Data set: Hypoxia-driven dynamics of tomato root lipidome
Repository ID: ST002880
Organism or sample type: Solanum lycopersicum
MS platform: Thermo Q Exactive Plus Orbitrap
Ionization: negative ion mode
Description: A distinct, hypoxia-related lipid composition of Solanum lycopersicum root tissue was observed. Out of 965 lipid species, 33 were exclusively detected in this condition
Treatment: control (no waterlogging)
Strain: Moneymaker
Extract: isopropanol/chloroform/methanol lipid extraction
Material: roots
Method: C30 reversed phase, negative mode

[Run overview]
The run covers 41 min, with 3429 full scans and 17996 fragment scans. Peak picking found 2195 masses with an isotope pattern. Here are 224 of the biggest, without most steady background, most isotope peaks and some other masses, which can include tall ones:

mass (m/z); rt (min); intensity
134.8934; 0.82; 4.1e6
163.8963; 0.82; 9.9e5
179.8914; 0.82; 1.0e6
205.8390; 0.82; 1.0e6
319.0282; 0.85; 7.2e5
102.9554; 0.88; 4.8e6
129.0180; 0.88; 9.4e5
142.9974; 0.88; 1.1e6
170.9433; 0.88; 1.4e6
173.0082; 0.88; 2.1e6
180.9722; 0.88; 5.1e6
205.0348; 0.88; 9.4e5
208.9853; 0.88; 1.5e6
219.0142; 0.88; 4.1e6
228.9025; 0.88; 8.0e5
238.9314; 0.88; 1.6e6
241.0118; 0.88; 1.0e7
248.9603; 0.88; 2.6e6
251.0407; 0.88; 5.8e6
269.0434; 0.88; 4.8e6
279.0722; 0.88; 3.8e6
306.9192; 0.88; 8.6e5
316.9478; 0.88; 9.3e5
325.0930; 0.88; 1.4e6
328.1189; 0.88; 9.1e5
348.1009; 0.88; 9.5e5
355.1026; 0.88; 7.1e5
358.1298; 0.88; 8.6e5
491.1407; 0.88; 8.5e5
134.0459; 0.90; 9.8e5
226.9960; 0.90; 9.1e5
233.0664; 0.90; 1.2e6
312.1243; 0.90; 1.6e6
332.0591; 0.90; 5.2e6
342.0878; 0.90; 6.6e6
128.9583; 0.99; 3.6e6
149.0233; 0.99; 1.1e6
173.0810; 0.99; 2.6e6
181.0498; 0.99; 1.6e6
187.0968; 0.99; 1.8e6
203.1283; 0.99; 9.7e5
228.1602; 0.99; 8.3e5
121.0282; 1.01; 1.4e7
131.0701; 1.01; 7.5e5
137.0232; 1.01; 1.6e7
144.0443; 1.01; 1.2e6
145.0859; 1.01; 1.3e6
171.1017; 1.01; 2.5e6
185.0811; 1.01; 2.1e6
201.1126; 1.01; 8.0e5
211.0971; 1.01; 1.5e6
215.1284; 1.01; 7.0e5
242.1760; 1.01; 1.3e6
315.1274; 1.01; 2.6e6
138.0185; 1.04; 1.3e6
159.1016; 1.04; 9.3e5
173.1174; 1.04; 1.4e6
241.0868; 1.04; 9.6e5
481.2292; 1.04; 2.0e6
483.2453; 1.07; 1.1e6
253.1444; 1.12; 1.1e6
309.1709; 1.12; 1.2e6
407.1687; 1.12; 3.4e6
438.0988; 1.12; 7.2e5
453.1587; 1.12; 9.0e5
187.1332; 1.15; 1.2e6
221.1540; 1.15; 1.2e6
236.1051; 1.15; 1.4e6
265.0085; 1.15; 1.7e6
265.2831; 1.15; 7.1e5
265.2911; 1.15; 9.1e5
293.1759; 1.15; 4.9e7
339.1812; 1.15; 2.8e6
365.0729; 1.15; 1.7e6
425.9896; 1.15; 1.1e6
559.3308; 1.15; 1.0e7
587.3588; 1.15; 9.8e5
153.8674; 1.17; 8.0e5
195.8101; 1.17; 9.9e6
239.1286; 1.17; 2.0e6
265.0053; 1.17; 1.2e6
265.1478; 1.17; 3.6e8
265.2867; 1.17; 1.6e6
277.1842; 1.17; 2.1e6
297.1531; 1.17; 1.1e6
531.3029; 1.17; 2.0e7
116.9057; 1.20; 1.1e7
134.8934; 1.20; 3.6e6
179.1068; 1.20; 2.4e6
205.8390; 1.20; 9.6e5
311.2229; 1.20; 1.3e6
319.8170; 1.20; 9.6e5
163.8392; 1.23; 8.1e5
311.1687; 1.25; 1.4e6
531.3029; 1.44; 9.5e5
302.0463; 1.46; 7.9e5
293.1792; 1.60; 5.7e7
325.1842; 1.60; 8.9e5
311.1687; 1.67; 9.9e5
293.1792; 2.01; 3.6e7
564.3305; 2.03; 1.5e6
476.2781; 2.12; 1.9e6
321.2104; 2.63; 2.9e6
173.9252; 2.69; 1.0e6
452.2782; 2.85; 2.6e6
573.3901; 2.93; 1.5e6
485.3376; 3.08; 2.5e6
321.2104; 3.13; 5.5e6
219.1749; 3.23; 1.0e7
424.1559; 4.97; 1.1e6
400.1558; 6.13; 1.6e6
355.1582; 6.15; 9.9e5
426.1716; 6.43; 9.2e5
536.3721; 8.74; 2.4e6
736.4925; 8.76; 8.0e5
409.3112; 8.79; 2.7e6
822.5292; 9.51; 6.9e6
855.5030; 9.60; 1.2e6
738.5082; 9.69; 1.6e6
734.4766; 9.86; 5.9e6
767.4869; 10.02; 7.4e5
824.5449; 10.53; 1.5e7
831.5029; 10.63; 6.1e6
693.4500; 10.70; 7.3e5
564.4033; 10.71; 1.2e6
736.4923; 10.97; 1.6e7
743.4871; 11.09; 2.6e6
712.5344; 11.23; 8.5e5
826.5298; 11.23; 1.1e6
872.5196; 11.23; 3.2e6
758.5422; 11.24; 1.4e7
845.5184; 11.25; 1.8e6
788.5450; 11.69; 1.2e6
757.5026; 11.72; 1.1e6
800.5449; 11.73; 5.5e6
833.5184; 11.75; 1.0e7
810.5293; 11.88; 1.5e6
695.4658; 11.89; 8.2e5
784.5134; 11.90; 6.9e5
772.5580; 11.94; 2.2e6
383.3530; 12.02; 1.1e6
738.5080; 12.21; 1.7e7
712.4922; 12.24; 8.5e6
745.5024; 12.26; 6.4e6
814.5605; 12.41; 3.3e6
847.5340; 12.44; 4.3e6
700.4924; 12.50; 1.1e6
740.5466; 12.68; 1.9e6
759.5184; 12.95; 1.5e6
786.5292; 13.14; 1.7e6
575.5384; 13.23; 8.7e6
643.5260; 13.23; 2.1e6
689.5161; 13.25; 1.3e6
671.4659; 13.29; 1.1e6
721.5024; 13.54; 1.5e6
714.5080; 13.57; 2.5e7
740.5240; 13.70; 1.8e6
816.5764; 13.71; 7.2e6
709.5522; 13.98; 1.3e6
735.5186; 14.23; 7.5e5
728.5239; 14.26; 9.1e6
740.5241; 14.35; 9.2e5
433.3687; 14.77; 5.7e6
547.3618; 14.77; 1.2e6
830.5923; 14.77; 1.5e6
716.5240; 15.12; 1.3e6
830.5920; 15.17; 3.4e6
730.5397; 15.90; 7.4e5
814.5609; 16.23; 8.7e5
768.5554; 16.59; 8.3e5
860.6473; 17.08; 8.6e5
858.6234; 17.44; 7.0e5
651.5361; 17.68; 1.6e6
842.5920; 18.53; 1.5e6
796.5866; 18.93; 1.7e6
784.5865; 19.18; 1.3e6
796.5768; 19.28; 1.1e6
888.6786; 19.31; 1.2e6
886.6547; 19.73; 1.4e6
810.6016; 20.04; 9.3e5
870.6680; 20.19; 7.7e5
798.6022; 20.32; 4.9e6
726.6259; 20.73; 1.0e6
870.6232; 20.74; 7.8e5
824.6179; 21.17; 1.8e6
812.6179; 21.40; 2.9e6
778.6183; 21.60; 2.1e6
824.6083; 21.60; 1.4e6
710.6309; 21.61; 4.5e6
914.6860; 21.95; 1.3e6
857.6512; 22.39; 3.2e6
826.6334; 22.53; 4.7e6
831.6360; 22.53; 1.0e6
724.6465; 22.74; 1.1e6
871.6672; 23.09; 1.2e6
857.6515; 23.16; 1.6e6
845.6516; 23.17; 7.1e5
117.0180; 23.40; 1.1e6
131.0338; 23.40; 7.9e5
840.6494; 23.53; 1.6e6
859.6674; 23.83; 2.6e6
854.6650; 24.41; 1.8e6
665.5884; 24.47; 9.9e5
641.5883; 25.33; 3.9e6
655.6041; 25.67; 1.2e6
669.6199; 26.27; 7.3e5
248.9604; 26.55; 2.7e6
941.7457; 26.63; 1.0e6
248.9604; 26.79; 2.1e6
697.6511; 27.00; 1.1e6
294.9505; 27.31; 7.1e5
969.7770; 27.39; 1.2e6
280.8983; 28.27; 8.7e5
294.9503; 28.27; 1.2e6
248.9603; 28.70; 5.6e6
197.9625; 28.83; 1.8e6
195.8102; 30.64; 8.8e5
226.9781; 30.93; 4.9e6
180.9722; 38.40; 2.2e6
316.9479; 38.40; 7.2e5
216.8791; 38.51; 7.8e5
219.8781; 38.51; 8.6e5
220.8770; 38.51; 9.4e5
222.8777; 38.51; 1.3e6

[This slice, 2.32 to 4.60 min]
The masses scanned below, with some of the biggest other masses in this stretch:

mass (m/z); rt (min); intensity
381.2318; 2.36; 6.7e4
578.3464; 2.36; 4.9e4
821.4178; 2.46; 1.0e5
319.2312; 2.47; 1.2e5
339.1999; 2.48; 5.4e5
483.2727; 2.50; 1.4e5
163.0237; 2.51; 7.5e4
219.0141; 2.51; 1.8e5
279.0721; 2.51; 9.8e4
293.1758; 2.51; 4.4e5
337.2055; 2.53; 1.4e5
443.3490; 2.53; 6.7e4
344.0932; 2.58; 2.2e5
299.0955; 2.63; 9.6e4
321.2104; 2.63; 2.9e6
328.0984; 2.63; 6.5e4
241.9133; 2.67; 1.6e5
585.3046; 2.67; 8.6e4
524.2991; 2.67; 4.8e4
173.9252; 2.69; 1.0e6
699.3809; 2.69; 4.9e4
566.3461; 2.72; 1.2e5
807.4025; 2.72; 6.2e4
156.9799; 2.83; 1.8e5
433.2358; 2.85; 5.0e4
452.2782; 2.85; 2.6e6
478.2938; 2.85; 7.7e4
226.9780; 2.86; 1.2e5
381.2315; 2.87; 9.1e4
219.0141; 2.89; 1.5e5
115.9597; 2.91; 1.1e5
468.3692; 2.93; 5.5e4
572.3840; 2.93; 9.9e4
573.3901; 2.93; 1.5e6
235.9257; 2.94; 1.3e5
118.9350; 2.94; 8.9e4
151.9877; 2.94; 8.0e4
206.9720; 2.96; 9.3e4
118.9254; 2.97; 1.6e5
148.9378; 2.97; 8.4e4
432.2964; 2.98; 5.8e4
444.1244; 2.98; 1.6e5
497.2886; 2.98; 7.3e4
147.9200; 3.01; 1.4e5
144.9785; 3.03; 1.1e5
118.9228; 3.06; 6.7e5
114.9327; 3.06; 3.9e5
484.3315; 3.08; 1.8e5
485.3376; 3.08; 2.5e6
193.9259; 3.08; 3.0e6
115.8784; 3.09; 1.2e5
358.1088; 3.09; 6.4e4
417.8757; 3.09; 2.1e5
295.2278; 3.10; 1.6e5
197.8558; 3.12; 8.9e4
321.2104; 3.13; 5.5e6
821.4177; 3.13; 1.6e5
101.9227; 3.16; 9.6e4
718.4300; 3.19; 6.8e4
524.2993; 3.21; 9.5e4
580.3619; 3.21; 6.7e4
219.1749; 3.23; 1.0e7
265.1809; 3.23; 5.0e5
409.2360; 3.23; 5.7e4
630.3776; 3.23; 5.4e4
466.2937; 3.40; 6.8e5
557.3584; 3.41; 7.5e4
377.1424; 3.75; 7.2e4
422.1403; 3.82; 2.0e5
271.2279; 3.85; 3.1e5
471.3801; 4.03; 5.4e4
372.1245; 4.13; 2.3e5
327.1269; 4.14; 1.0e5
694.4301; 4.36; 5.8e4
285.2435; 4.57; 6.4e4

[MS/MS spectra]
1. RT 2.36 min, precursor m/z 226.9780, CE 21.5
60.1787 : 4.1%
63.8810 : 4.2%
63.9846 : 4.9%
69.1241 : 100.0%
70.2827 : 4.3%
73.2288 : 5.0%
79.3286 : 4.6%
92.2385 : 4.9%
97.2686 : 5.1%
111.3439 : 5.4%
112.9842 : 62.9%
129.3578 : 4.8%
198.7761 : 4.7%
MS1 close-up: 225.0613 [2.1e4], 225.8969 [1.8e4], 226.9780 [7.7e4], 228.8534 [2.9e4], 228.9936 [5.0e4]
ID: Likely inorganic or metal-containing ion. A better scan would help confirm this.

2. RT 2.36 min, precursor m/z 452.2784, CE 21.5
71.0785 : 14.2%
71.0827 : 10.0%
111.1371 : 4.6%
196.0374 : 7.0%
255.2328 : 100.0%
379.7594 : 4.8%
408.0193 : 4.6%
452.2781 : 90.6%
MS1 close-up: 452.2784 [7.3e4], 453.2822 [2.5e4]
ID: lysophosphatidylethanolamine; LPE 16:0; C21H44NO7P; [M-H]-. The spectrum gives chain length, not branching or attachment site.
Assigned peaks:
- m/z 452.2781 precursor
- m/z 255.2328 C16H31O2-
- m/z 196.0374 C5H11NO5P-

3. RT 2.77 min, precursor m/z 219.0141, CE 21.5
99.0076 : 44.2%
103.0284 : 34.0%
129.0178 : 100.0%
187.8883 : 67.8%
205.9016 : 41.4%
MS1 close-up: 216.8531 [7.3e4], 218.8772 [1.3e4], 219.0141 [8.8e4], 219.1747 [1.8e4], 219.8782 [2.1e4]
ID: The ion is C7H7O8-. A better scan would help confirm this.

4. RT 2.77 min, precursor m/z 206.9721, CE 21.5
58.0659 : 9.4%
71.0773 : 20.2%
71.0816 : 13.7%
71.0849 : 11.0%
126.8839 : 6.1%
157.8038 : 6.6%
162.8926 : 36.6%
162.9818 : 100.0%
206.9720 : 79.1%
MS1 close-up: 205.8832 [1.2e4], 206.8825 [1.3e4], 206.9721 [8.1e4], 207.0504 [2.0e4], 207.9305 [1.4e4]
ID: Likely inorganic or metal-containing ion.

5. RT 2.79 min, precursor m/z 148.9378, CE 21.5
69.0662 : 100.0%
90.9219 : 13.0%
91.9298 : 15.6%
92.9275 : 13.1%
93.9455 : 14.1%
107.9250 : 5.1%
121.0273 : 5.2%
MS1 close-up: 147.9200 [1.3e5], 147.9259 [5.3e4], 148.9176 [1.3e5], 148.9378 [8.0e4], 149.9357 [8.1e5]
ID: Likely inorganic or metal-containing ion. The spectrum may be mixed.

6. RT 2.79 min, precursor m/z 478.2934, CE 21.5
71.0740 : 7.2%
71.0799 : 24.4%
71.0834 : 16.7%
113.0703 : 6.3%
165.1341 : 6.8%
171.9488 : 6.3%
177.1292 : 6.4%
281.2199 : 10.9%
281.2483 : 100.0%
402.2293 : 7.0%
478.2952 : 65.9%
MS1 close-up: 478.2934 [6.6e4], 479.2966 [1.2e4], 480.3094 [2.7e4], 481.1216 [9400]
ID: Tentatively the lipid LPE 18:1 (C23H46NO7P, [M-H]-). A better scan would help confirm this.
Assigned peaks:
- m/z 478.2952 precursor
- m/z 281.2483 C18H33O2-
- m/z 177.1292 C12H17O-

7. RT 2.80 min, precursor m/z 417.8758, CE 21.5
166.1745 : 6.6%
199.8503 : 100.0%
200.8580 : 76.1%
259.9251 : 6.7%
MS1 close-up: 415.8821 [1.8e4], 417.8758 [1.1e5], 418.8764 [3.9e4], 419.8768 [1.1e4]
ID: Likely inorganic or metal-containing ion.

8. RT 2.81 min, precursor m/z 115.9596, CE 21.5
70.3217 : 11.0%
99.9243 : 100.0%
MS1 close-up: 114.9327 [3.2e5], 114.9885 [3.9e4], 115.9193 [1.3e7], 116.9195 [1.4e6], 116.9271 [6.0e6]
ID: Likely inorganic or metal-containing ion. A better scan would help confirm this. The spectrum may be mixed.

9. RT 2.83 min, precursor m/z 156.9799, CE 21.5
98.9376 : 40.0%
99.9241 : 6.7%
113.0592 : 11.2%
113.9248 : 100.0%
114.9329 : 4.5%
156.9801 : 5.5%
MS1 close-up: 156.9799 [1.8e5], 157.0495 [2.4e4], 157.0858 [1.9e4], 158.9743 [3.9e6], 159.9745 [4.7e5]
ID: Likely inorganic or metal-containing ion.

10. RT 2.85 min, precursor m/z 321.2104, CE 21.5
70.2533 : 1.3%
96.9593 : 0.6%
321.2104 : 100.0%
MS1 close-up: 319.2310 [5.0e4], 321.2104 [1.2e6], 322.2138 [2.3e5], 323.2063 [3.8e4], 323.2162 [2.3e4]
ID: Best ion formula, uncertain: C16H33O4S-. A better scan would help confirm this.

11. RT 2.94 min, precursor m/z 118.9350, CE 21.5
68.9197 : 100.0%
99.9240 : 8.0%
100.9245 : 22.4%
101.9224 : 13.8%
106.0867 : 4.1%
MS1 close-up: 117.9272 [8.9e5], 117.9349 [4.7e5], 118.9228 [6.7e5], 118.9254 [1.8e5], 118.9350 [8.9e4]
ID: Likely inorganic or metal-containing ion. A better scan would help confirm this. The spectrum may be mixed.

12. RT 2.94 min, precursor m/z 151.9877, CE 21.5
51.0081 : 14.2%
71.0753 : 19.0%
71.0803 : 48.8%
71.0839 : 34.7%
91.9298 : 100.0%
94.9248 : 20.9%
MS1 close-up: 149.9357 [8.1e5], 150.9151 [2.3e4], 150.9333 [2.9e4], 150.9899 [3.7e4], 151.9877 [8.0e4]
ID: Likely inorganic or metal-containing ion. A better scan would help confirm this.

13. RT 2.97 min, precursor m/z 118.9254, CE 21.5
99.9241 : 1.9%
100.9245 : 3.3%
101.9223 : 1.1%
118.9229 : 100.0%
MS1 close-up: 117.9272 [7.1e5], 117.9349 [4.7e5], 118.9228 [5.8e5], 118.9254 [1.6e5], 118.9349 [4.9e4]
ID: Likely inorganic or metal-containing ion.

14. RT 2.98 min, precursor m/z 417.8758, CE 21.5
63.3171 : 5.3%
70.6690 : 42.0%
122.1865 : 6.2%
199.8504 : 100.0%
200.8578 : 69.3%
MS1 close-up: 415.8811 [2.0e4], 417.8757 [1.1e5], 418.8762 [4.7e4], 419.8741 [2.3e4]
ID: Likely inorganic or metal-containing ion.

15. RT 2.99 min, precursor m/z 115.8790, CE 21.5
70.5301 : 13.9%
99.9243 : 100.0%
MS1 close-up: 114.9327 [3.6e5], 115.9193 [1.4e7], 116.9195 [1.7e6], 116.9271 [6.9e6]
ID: Likely inorganic or metal-containing ion. A better scan would help confirm this. The spectrum may be mixed.

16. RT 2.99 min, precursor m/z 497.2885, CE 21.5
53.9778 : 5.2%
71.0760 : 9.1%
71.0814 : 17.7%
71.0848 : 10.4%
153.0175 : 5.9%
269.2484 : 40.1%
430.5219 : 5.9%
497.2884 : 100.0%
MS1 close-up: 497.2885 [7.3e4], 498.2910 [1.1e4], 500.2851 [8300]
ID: Best ion formula, uncertain: C23H46O9P-.

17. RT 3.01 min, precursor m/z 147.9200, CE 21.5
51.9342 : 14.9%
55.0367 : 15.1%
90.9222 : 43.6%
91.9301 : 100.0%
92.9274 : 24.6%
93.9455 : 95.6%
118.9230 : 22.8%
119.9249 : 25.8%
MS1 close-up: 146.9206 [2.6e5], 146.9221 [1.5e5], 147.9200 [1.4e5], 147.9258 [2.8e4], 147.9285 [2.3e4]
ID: Likely inorganic or metal-containing ion.

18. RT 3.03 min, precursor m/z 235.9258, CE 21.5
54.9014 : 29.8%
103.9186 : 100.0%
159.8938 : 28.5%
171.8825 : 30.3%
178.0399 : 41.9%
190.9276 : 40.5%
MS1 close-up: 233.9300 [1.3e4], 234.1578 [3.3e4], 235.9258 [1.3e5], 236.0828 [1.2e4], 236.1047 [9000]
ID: Likely inorganic or metal-containing ion.

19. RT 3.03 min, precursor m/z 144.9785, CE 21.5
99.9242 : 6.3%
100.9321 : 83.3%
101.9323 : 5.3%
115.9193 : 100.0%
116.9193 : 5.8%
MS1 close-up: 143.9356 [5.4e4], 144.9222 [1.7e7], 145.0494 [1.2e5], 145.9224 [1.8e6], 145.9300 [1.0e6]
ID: Likely inorganic or metal-containing ion. The spectrum may be mixed.

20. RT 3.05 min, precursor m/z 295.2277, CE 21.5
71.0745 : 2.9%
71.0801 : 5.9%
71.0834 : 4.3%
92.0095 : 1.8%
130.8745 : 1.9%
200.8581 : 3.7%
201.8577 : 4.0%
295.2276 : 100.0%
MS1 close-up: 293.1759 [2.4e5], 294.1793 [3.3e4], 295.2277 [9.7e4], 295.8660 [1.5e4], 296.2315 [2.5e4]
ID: The ion is C18H31O3-. A better scan would help confirm this.

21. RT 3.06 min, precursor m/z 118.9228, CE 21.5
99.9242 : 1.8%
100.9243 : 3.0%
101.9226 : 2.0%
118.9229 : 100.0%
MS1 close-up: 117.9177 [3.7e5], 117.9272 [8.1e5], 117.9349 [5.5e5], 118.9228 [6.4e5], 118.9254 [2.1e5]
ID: Likely inorganic or metal-containing ion.

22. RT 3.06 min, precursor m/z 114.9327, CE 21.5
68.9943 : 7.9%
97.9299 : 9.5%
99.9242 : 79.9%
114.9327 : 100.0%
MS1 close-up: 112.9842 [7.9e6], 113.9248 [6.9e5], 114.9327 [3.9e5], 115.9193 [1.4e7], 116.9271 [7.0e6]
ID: Likely inorganic or metal-containing ion. A better scan would help confirm this.

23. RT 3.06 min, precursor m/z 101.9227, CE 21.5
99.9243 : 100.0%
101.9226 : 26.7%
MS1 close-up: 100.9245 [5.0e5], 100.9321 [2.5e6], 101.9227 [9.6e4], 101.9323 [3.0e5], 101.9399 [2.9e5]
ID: Likely inorganic or metal-containing ion. A better scan would help confirm this. The spectrum may be mixed.

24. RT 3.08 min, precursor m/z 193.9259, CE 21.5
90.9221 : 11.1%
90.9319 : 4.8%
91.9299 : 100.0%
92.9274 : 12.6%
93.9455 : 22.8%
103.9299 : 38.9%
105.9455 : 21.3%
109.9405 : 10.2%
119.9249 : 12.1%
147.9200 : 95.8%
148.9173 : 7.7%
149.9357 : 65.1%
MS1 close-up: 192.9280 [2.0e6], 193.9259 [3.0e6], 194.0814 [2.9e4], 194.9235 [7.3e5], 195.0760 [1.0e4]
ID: Likely inorganic or metal-containing ion.

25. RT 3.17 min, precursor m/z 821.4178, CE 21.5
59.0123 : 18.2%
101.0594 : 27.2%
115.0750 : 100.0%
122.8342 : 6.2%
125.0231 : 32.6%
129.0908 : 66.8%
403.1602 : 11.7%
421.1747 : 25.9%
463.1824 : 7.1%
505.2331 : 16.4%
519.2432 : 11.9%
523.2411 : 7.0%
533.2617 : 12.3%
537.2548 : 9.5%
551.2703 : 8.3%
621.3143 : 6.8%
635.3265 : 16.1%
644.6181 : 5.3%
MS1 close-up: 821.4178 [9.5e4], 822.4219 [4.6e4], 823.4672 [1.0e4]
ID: Best ion formula, uncertain: C39H65O18-.

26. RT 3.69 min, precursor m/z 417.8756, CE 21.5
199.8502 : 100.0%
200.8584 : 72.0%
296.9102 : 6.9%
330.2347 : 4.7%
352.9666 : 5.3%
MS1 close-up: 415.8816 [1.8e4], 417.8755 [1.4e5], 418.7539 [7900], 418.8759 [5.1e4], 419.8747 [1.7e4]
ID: Likely inorganic or metal-containing ion.

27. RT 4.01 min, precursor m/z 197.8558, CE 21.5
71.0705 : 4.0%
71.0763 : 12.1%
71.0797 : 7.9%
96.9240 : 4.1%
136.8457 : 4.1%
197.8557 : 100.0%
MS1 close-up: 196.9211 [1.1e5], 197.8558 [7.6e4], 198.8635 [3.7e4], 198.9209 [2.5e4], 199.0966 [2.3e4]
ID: Likely inorganic or metal-containing ion. A better scan would help confirm this.

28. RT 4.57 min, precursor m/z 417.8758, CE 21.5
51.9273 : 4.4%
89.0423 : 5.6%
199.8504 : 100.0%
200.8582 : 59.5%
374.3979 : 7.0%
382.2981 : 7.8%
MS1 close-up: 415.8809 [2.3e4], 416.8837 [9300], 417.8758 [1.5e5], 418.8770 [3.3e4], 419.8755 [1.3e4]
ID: Likely inorganic or metal-containing ion.

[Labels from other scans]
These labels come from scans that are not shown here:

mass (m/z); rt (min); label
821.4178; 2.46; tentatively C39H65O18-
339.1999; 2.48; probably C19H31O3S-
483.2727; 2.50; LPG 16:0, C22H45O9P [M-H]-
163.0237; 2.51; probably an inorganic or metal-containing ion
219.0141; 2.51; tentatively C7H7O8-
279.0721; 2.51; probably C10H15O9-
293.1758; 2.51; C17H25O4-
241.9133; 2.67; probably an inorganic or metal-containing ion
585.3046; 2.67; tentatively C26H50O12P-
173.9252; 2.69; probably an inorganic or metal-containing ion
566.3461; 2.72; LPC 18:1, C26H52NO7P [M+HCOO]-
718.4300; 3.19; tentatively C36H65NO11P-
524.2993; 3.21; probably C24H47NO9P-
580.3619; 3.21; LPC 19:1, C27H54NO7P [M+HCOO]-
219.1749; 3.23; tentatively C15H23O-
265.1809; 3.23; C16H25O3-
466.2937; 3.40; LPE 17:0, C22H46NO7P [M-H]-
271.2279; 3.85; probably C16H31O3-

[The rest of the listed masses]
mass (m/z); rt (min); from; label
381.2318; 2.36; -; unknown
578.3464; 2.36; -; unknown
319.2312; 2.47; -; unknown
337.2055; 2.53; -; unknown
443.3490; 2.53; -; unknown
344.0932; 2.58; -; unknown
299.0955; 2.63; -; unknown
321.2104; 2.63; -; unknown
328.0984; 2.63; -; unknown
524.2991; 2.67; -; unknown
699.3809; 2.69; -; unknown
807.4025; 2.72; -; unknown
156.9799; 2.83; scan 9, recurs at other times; probably an inorganic or metal-containing ion (perhaps background, or a peak's tail)
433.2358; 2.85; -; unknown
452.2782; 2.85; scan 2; LPE 16:0, C21H44NO7P [M-H]-
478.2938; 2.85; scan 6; tentatively LPE 18:1, C23H46NO7P [M-H]-
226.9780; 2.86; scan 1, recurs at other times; probably an inorganic or metal-containing ion (perhaps background, or a peak's tail)
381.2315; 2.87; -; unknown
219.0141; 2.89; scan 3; probably C7H7O8-
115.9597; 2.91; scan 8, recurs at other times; probably an inorganic or metal-containing ion (perhaps background, or a peak's tail)
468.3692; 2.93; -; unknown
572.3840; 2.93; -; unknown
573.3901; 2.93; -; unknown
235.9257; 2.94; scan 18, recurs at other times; probably an inorganic or metal-containing ion (perhaps background, or a peak's tail)
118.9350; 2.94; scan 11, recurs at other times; probably an inorganic or metal-containing ion (perhaps background, or a peak's tail)
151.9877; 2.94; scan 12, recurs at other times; probably an inorganic or metal-containing ion (perhaps background, or a peak's tail)
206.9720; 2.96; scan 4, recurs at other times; probably an inorganic or metal-containing ion (perhaps background, or a peak's tail)
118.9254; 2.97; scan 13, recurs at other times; probably an inorganic or metal-containing ion (perhaps background, or a peak's tail)
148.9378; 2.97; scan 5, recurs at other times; probably an inorganic or metal-containing ion (perhaps background, or a peak's tail)
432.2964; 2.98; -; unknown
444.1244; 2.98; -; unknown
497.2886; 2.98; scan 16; tentatively C23H46O9P-
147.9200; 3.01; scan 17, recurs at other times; probably an inorganic or metal-containing ion (perhaps background, or a peak's tail)
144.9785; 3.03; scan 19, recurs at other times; probably an inorganic or metal-containing ion (perhaps background, or a peak's tail)
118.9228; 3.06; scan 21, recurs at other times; probably an inorganic or metal-containing ion (perhaps background, or a peak's tail)
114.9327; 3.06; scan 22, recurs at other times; probably an inorganic or metal-containing ion (perhaps background, or a peak's tail)
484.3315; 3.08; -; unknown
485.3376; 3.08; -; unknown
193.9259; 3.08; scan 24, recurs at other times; probably an inorganic or metal-containing ion (perhaps background, or a peak's tail)
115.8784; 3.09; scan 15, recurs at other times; probably an inorganic or metal-containing ion (perhaps background, or a peak's tail)
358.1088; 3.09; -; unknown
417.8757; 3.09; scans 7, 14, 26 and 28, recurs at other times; probably an inorganic or metal-containing ion (perhaps background, or a peak's tail)
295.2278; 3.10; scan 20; probably C18H31O3-
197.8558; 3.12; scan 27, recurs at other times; probably an inorganic or metal-containing ion (perhaps background, or a peak's tail)
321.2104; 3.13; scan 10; tentatively C16H33O4S-
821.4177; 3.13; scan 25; tentatively C39H65O18-
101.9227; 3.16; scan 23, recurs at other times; probably an inorganic or metal-containing ion (perhaps background, or a peak's tail)
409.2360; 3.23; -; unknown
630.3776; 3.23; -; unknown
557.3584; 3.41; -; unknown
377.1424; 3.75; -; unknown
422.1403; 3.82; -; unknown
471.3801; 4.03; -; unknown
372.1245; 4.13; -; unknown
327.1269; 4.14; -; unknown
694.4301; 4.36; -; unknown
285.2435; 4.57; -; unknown